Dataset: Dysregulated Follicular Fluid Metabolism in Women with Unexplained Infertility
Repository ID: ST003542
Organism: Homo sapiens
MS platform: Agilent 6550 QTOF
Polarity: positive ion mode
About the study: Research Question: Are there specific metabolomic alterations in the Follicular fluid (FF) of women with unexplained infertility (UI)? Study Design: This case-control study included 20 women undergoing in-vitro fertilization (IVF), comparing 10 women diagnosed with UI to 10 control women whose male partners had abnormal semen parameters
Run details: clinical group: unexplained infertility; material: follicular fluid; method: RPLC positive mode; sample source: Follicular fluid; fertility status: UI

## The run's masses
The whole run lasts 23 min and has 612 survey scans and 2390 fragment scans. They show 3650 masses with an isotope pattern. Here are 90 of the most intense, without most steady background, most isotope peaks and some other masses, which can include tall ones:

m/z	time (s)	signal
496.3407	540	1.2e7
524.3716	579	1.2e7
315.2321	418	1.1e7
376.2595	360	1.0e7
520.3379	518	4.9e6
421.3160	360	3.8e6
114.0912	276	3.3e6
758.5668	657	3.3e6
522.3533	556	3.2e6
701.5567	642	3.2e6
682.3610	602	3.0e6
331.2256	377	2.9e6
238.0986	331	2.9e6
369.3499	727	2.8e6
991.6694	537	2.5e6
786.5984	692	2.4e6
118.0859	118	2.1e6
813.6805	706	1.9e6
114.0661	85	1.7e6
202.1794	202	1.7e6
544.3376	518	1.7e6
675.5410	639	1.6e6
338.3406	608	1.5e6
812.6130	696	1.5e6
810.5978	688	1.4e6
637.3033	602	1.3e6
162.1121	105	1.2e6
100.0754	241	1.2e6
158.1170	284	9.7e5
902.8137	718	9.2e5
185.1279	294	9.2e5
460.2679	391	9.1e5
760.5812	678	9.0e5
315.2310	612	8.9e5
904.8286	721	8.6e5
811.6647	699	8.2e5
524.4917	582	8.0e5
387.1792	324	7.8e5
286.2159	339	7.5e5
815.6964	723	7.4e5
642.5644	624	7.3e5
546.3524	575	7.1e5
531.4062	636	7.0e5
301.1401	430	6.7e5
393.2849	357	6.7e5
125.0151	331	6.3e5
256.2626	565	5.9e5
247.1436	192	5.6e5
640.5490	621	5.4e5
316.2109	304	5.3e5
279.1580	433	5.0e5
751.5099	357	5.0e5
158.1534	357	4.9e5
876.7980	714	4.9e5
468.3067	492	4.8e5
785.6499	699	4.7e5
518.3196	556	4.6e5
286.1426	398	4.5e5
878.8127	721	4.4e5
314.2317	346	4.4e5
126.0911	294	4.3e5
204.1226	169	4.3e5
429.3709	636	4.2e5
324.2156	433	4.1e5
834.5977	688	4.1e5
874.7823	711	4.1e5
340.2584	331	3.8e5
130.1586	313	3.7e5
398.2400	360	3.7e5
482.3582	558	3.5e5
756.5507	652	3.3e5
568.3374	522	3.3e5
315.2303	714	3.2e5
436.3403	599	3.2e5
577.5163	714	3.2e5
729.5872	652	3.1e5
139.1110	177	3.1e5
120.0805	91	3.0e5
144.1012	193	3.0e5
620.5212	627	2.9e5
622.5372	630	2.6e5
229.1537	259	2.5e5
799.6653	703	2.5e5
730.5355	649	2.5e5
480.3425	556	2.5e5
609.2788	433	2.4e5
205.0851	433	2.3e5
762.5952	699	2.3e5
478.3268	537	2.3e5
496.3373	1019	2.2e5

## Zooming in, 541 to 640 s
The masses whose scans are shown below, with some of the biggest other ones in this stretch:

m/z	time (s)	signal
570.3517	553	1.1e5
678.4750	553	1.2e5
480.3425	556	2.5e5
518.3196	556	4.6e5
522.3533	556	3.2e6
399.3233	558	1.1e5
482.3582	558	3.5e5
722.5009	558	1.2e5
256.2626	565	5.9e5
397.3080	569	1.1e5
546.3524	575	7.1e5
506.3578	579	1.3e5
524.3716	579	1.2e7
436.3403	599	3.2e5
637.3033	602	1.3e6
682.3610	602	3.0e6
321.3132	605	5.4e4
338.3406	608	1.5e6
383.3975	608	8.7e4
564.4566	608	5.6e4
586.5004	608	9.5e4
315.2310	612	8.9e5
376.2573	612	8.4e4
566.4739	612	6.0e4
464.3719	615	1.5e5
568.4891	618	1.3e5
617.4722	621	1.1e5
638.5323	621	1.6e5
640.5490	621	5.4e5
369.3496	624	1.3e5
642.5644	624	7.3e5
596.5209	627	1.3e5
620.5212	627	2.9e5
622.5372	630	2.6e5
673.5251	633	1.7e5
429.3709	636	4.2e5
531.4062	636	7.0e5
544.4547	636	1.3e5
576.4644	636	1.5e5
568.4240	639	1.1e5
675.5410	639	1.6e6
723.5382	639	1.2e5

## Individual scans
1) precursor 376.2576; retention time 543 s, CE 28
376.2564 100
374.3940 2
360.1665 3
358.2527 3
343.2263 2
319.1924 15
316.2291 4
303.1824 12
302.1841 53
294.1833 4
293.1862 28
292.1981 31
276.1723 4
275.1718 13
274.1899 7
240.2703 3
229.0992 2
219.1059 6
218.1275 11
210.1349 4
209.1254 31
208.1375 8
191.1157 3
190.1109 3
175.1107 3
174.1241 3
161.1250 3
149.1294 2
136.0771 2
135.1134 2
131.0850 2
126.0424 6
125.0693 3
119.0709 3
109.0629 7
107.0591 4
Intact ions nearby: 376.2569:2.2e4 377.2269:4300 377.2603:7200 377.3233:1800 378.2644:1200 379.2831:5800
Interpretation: [M+H]+ of C21H33N3O3; a weak lead is CC(C)(C)C(=O)Nc1cc(NC(=O)C(C)(C)C)cc(NC(=O)C(C)(C)C)c1 or something close to it.
Chance of each structure for C21H33N3O3 [M+H]+:
- CC(C)(C)C(=O)Nc1cc(NC(=O)C(C)(C)C)cc(NC(=O)C(C)(C)C)c1 0.37
- N-[3,5-bis(2-methylbutanoylamino)phenyl]-2-methylbutanamide, CCC(C)C(=O)Nc1cc(NC(=O)C(C)CC)cc(NC(=O)C(C)CC)c1 0.04
- none of these 0.59
Annotated peaks:
- 107.0591 C6H7N2+
- 109.0629 C5H7N3+•
- 125.0693 C6H9N2O+
- 126.0424 C5H6N2O2+•
- 131.0850 C10H11+
- 175.1107 C12H15O+
- 218.1275 C12H16N3O+
- 274.1899 C16H24N3O+
- 293.1862 C19H23N3+•
- 294.1833 C20H24NO+
- 302.1841 C17H24N3O2+ (loss of C4H10O)
- 303.1824 C18H25NO3+•
- 376.2564 C21H34N3O3+ (precursor)

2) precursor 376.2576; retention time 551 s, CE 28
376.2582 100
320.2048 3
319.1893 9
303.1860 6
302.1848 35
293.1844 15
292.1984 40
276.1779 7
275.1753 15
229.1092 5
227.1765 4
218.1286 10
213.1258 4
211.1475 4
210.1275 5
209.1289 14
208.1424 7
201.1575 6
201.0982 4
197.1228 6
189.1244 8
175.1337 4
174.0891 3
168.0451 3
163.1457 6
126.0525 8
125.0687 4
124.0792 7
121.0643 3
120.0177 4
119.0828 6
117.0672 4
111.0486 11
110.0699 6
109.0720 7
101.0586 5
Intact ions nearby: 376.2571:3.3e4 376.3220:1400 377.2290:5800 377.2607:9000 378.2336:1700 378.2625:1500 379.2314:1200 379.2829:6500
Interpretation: Composition C21H34N3O3+; not identified further. This scan alone may not settle the call.

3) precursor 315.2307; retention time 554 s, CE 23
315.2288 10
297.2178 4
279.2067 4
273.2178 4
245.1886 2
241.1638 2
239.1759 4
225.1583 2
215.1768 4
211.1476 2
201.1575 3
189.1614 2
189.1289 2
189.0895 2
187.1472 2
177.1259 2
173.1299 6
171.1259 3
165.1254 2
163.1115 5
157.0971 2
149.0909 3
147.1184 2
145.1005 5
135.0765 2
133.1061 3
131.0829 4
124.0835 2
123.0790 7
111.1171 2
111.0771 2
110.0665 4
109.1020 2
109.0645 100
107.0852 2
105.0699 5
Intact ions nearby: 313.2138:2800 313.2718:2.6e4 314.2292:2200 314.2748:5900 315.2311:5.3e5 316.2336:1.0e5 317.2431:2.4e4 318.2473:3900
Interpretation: [M+H]+ of C21H30O2; a weak lead is progesterone, CC(=O)C1CCC2C3CCC4=CC(=O)CCC4(C)C3CCC12C or something close to it. Likely class: Steroids and steroid derivatives. This scan alone may not settle the call.
Chance of each structure for C21H30O2 [M+H]+:
- progesterone, CC(=O)C1CCC2C3CCC4=CC(=O)CCC4(C)C3CCC12C 0.47
- CC(=O)C1CCC2C1CCC1(C)C2CCC2=CC(=O)CCC21C 0.14
- C=C1CCC(O)CC1=CC=C1CCCC2(C)C(C(C)=O)CCC12 0.09
- CC(C)C12CCC3C(CCC4=CC(=O)CCC43C)C1CCC2=O 0.05
- CC(=O)C1CCC2C3CCC4=CCC(=O)CC4(C)C3CCC12C 0.03
- none of these 0.22
Annotated peaks:
- 105.0699 C8H9+
- 109.0645 C7H9O+
- 123.0790 C8H11O+
- 145.1005 C11H13+
- 163.1115 C11H15O+
- 315.2288 C21H31O2+ (precursor)

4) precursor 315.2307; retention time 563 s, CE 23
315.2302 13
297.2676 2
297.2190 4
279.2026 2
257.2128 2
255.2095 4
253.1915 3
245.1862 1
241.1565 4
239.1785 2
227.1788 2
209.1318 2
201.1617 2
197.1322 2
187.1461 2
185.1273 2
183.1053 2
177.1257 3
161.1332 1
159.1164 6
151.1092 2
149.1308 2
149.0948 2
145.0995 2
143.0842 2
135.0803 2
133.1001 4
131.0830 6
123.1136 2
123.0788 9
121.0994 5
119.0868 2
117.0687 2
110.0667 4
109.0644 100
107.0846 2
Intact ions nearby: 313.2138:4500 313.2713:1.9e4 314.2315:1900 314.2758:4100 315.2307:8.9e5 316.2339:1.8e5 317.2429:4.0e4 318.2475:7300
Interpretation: [M+H]+ of C21H30O2; best candidate, uncertain: progesterone, CC(=O)C1CCC2C3CCC4=CC(=O)CCC4(C)C3CCC12C. Likely class: Steroids and steroid derivatives.
Chance of each structure for C21H30O2 [M+H]+:
- progesterone, CC(=O)C1CCC2C3CCC4=CC(=O)CCC4(C)C3CCC12C 0.58
- C=C1CCC(O)CC1=CC=C1CCCC2(C)C(C(C)=O)CCC12 0.08
- CC(=O)C1CCC2C1CCC1(C)C2CCC2=CC(=O)CCC21C 0.07
- CC(C)C12CCC3C(CCC4=CC(=O)CCC43C)C1CCC2=O 0.04
- none of these 0.23
Annotated peaks:
- 109.0644 C7H9O+
- 123.0788 C8H11O+
- 133.1001 C10H13+
- 159.1164 C12H15+
- 297.2190 C21H29O+ (loss of H2O)
- 315.2302 C21H31O2+ (precursor)

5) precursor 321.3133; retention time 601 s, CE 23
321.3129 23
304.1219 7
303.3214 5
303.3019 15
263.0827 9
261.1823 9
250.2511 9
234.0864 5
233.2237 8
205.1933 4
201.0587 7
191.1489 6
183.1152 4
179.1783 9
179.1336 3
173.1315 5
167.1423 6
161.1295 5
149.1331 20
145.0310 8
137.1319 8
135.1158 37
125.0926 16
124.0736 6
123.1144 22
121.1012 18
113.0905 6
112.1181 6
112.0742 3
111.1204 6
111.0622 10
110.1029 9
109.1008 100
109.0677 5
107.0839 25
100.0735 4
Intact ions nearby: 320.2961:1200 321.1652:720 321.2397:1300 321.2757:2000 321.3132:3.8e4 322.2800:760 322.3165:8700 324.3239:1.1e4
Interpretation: Composition C22H41O+; not identified further.
Annotated peaks:
- 109.1008 C8H13+
- 121.1012 C9H13+
- 135.1158 C10H15+
- 137.1319 C10H17+
- 167.1423 C11H19O+
- 179.1783 C13H23+
- 303.3019 C22H39+ (loss of H2O)
- 321.3129 C22H41O+ (precursor)

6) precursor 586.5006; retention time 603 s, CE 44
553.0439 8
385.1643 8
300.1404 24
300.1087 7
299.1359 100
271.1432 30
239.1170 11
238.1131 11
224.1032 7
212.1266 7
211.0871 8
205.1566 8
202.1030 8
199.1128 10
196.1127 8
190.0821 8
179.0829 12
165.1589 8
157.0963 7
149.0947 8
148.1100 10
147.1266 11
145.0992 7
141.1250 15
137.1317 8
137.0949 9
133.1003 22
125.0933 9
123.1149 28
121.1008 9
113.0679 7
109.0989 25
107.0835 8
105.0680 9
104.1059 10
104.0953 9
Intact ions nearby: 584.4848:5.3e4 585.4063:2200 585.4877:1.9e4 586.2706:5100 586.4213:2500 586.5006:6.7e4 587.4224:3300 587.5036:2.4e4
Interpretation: Low-mass fragments fit 157.0963 C7H13N2O2+, 137.1317 C10H17+, 133.1003 C10H13+, 121.1008 C9H13+, 104.1059 C5H14NO+.

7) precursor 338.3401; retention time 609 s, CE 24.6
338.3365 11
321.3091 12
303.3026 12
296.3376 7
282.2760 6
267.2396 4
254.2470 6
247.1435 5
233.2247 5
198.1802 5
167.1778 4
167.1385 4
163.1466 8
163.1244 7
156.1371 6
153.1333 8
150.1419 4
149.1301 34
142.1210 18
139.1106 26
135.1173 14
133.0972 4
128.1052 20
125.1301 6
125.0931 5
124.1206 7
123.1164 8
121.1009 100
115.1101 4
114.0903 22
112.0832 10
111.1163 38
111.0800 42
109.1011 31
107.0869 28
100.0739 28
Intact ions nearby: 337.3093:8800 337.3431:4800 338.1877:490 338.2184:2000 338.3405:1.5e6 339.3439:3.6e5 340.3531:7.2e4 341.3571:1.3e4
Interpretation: C22H44NO+; most likely C22H43NO as [M+H]+. No structure assigned. Likely class: Fatty Acyls.
Annotated peaks:
- 109.1011 C8H13+
- 111.0800 C7H11O+
- 111.1163 C8H15+
- 114.0903 C6H12NO+
- 121.1009 C9H13+
- 123.1164 C9H15+
- 139.1106 C9H15O+
- 142.1210 C8H16NO+
- 156.1371 C9H18NO+
- 163.1466 C12H19+
- 167.1778 C12H23+
- 254.2470 C16H32NO+ (loss of C6H12)
- 303.3026 C22H39+ (loss of H2O + NH3)
- 338.3365 C22H44NO+ (precursor)

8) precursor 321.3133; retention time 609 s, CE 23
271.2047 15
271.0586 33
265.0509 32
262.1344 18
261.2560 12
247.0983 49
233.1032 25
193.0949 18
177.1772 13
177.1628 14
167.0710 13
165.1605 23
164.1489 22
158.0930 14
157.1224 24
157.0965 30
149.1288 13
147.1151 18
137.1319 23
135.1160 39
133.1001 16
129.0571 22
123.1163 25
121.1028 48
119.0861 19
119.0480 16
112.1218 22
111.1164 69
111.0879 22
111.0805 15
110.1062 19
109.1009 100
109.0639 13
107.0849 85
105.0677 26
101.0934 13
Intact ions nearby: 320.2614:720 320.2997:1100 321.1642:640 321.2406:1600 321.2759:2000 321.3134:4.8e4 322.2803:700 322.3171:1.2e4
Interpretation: Elutes with scan 7, and together they fit one molecule, C22H43NO, as [M+H]+ there and [M+H-NH3]+ here. So this ion is probably C22H41O+.

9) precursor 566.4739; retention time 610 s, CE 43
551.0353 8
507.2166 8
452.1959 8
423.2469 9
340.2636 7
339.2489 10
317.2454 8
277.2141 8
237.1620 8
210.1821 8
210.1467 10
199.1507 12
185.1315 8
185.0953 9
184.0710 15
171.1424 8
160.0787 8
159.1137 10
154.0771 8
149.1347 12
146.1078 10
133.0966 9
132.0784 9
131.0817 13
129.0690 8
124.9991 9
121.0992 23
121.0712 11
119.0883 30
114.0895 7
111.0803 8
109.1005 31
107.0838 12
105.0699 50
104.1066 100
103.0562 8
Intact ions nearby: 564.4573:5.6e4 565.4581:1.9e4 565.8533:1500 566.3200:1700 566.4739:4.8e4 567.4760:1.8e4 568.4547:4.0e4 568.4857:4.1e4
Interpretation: Low-mass fragments fit 133.0966 C5H13N2O2+, 129.0690 C10H9+, 111.0803 C7H11O+, 109.1005 C8H13+, 105.0699 C8H9+, 104.1066 C5H14NO+.

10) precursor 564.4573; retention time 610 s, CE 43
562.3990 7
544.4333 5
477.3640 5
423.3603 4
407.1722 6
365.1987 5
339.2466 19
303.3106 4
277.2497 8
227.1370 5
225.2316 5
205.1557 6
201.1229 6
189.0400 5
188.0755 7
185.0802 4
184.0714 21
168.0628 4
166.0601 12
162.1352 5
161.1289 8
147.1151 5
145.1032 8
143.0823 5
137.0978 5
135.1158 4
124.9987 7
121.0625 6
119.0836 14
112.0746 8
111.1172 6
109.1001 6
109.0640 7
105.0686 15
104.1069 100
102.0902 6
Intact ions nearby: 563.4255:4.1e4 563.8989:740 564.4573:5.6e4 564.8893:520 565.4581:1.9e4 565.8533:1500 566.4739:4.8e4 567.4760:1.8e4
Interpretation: Low-mass fragments fit 109.1001 C8H13+, 109.0640 C7H9O+, 105.0686 C8H9+, 104.1069 C5H14NO+.

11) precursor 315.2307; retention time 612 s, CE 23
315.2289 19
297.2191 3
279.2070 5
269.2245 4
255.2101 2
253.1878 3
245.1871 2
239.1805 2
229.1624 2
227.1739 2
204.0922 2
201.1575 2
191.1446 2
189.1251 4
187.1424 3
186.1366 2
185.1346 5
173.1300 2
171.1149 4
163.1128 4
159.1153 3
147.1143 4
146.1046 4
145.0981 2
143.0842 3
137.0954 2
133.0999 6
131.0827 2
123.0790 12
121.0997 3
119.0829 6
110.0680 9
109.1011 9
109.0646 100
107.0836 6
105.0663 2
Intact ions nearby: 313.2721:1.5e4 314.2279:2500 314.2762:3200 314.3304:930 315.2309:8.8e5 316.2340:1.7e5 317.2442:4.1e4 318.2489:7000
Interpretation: [M+H]+ of C21H30O2; best candidate, uncertain: progesterone, CC(=O)C1CCC2C3CCC4=CC(=O)CCC4(C)C3CCC12C.
Chance of each structure for C21H30O2 [M+H]+:
- progesterone, CC(=O)C1CCC2C3CCC4=CC(=O)CCC4(C)C3CCC12C 0.58
- C=C1CCC(O)CC1=CC=C1CCCC2(C)C(C(C)=O)CCC12 0.08
- CC(=O)C1CCC2C1CCC1(C)C2CCC2=CC(=O)CCC21C 0.07
- CC(C)C12CCC3C(CCC4=CC(=O)CCC43C)C1CCC2=O 0.04
- none of these 0.23
Annotated peaks:
- 109.0646 C7H9O+
- 109.1011 C8H13+
- 123.0790 C8H11O+
- 133.0999 C10H13+
- 269.2245 C20H29+ (loss of CH2O2)
- 315.2289 C21H31O2+ (precursor)

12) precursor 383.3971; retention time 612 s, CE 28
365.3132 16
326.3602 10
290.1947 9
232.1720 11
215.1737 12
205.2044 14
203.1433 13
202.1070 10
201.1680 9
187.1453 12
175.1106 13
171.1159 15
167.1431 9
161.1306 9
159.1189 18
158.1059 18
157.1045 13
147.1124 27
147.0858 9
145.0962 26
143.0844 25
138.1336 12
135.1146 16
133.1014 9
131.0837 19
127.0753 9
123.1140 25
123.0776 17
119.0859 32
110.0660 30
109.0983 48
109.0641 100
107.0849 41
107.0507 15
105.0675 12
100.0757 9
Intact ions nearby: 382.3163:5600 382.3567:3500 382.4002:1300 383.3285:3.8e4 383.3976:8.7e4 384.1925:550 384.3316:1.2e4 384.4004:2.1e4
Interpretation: Low-mass fragments fit 171.1159 C13H15+, 147.1124 C6H15N2O2+, 145.0962 C6H13N2O2+, 143.0844 C11H11+, 127.0753 C7H11O2+, 109.0641 C7H9O+, 107.0849 C8H11+, 100.0757 C5H10NO+.

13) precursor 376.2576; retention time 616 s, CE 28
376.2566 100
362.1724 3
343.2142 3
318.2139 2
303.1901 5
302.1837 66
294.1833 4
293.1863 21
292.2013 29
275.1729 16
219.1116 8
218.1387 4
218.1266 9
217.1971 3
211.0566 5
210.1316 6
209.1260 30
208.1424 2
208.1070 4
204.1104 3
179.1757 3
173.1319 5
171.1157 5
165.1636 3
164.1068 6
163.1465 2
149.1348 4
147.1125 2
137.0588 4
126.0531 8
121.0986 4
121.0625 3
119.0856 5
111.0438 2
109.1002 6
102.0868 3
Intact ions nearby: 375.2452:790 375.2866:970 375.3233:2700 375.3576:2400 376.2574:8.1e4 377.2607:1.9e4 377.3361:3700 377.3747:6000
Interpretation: C21H34N3O3+; most likely C21H33N3O3 as [M+H]+. No structure assigned. Likely class: Benzene and substituted derivatives.
Chance of each structure for C21H33N3O3 [M+H]+:
- CC(C)(C)C(=O)Nc1cc(NC(=O)C(C)(C)C)cc(NC(=O)C(C)(C)C)c1 0.61
- none of these 0.39
Annotated peaks:
- 109.1002 C8H13+
- 119.0856 C9H11+
- 137.0588 C8H9O2+
- 164.1068 C10H14NO+
- 165.1636 C12H21+
- 171.1157 C13H15+
- 173.1319 C13H17+
- 208.1070 C10H14N3O2+
- 218.1266 C12H16N3O+
- 219.1116 C12H15N2O2+
- 275.1729 C16H23N2O2+
- 293.1863 C19H23N3+•
- 294.1833 C20H24NO+
- 302.1837 C17H24N3O2+ (loss of C4H10O)
- 376.2566 C21H34N3O3+ (precursor)

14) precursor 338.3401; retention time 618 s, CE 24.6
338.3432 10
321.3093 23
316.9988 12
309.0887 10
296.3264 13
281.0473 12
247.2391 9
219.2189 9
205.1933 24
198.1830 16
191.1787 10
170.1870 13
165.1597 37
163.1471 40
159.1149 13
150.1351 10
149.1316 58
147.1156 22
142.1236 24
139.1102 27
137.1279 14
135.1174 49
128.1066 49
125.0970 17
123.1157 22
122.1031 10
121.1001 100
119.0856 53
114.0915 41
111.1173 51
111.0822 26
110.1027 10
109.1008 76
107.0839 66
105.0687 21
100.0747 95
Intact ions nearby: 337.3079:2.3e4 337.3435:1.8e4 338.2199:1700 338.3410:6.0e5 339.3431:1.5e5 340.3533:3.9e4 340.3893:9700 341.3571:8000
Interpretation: A weak lead: FA 22:1 amide, C22H43NO, [M+H]+.
Annotated peaks:
- 100.0747 C5H10NO+
- 105.0687 C8H9+
- 109.1008 C8H13+
- 114.0915 C6H12NO+
- 119.0856 C9H11+
- 121.1001 C9H13+
- 123.1157 C9H15+
- 128.1066 C7H14NO+
- 139.1102 C9H15O+
- 147.1156 C11H15+
- 149.1316 C11H17+
- 163.1471 C12H19+
- 338.3432 C22H44NO+ (precursor)

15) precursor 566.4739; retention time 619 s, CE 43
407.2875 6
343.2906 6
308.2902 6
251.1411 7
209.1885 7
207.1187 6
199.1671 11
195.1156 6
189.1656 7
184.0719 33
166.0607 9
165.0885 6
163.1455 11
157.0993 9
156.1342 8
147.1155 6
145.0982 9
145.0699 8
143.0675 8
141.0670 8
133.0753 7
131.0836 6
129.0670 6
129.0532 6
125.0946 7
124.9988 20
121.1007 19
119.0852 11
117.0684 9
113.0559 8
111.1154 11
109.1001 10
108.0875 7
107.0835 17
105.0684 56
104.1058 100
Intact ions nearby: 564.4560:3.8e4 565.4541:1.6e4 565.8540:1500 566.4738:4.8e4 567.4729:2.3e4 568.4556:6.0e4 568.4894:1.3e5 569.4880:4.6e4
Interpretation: Low-mass fragments fit 147.1155 C11H15+, 133.0753 C8H9N2+, 121.1007 C9H13+, 119.0852 C9H11+, 109.1001 C8H13+, 104.1058 C5H14NO+.

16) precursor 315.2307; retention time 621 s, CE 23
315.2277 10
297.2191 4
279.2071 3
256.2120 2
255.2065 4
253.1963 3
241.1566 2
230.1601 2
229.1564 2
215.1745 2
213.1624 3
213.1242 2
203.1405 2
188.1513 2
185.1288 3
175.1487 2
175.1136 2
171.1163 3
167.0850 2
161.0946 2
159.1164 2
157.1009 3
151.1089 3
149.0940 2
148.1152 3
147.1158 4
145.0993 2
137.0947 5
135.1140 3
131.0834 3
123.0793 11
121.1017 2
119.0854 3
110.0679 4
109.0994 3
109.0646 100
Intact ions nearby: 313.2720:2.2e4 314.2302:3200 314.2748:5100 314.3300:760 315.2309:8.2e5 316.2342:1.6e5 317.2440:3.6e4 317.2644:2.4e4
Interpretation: [M+H]+ of C21H30O2; best candidate, uncertain: progesterone, CC(=O)C1CCC2C3CCC4=CC(=O)CCC4(C)C3CCC12C. Likely class: Steroids and steroid derivatives.
Chance of each structure for C21H30O2 [M+H]+:
- progesterone, CC(=O)C1CCC2C3CCC4=CC(=O)CCC4(C)C3CCC12C 0.58
- C=C1CCC(O)CC1=CC=C1CCCC2(C)C(C(C)=O)CCC12 0.08
- CC(=O)C1CCC2C1CCC1(C)C2CCC2=CC(=O)CCC21C 0.07
- CC(C)C12CCC3C(CCC4=CC(=O)CCC43C)C1CCC2=O 0.04
- none of these 0.23
Annotated peaks:
- 109.0646 C7H9O+
- 123.0793 C8H11O+
- 137.0947 C9H13O+
- 147.1158 C11H15+
- 315.2277 C21H31O2+ (precursor)

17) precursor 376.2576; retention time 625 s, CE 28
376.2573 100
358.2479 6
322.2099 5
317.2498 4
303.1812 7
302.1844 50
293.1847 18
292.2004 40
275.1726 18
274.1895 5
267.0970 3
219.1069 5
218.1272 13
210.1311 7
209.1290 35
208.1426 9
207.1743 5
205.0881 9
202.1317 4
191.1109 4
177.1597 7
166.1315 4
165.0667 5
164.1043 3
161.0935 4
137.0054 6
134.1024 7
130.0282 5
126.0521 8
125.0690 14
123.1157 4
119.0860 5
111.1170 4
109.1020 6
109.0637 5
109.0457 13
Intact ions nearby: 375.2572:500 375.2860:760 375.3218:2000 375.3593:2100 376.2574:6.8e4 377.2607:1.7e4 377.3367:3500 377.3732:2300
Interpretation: C21H34N3O3+; most likely C21H33N3O3 as [M+H]+. No structure assigned.
Chance of each structure for C21H33N3O3 [M+H]+:
- CC(C)(C)C(=O)Nc1cc(NC(=O)C(C)(C)C)cc(NC(=O)C(C)(C)C)c1 0.47
- CC(C)CC(=O)Nc1cc(NC(=O)C(C)(C)C)cc(NC(=O)C(C)(C)C)c1 0.03
- none of these 0.50
Annotated peaks:
- 109.0637 C7H9O+
- 111.1170 C8H15+
- 123.1157 C9H15+
- 177.1597 C8H21N2O2+
- 205.0881 C15H11N+•
- 208.1426 C11H18N3O+
- 218.1272 C12H16N3O+
- 274.1895 C16H24N3O+
- 275.1726 C16H23N2O2+
- 292.2004 C16H26N3O2+ (loss of C5H8O)
- 293.1847 C16H25N2O3+ (loss of C5H9N)
- 302.1844 C17H24N3O2+ (loss of C4H10O)
- 303.1812 C18H25NO3+•
- 322.2099 C17H28N3O3+ (loss of C4H6)
- 358.2479 C21H32N3O2+ (loss of H2O)
- 376.2573 C21H34N3O3+ (precursor)

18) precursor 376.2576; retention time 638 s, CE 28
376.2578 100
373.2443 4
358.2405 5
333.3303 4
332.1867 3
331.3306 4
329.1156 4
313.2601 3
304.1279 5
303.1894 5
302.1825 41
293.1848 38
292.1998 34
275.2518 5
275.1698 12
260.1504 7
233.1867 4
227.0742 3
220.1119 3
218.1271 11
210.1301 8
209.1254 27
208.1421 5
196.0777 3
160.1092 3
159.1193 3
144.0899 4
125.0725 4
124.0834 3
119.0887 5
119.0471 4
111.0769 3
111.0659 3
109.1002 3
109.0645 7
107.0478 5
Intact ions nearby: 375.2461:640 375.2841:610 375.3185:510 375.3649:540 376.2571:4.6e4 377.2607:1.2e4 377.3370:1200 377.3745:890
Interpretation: Composition C21H34N3O3+; not identified further. This scan alone may not settle the call.

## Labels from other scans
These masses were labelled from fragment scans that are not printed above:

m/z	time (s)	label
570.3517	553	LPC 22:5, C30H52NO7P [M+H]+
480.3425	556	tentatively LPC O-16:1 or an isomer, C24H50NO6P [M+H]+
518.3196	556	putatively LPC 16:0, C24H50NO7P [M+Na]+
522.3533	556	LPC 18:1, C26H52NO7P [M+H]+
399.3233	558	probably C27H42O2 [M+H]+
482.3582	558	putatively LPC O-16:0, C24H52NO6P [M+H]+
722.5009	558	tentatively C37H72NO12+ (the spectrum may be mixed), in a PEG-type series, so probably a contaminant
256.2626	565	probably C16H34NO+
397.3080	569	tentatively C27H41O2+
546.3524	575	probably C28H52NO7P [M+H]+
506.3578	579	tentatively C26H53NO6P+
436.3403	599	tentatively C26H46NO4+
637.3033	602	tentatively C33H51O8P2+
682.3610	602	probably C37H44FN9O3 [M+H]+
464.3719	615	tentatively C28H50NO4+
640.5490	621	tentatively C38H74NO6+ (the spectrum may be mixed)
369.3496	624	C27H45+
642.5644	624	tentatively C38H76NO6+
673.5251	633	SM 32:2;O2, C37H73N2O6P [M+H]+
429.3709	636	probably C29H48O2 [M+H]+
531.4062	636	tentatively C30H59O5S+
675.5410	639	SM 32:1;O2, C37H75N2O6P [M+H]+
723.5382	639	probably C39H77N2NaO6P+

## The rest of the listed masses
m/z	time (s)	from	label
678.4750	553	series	likely a PEG-type polymer or detergent, in a series 44.026 Da apart in neutral mass
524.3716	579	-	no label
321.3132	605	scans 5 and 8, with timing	probably [M+H-NH3]+ of the molecule that gives 338.3406 (tentatively FA 22:1 amide), usually a lab contaminant
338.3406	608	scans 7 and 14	tentatively FA 22:1 amide, C22H43NO [M+H]+, usually a lab contaminant
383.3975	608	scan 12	no label
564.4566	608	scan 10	no label
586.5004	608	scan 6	no label
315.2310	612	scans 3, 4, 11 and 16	tentatively progesterone or an isomer, C21H30O2 [M+H]+
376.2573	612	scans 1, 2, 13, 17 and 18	tentatively CC(C)(C)C(=O)Nc1cc(NC(=O)C(C)(C)C)cc(NC(=O)C(C)(C)C)c1 or an isomer, C21H33N3O3 [M+H]+, usually a lab contaminant
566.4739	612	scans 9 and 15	no label
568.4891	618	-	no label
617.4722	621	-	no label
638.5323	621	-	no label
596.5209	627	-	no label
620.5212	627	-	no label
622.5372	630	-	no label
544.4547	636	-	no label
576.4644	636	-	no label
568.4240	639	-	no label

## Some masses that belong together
- At 608 s, 2 masses probably come from one molecule, tentatively FA 22:1 amide (C22H43NO), usually a lab contaminant: 338.3406 [M+H]+ and 321.3132 [M+H-NH3]+.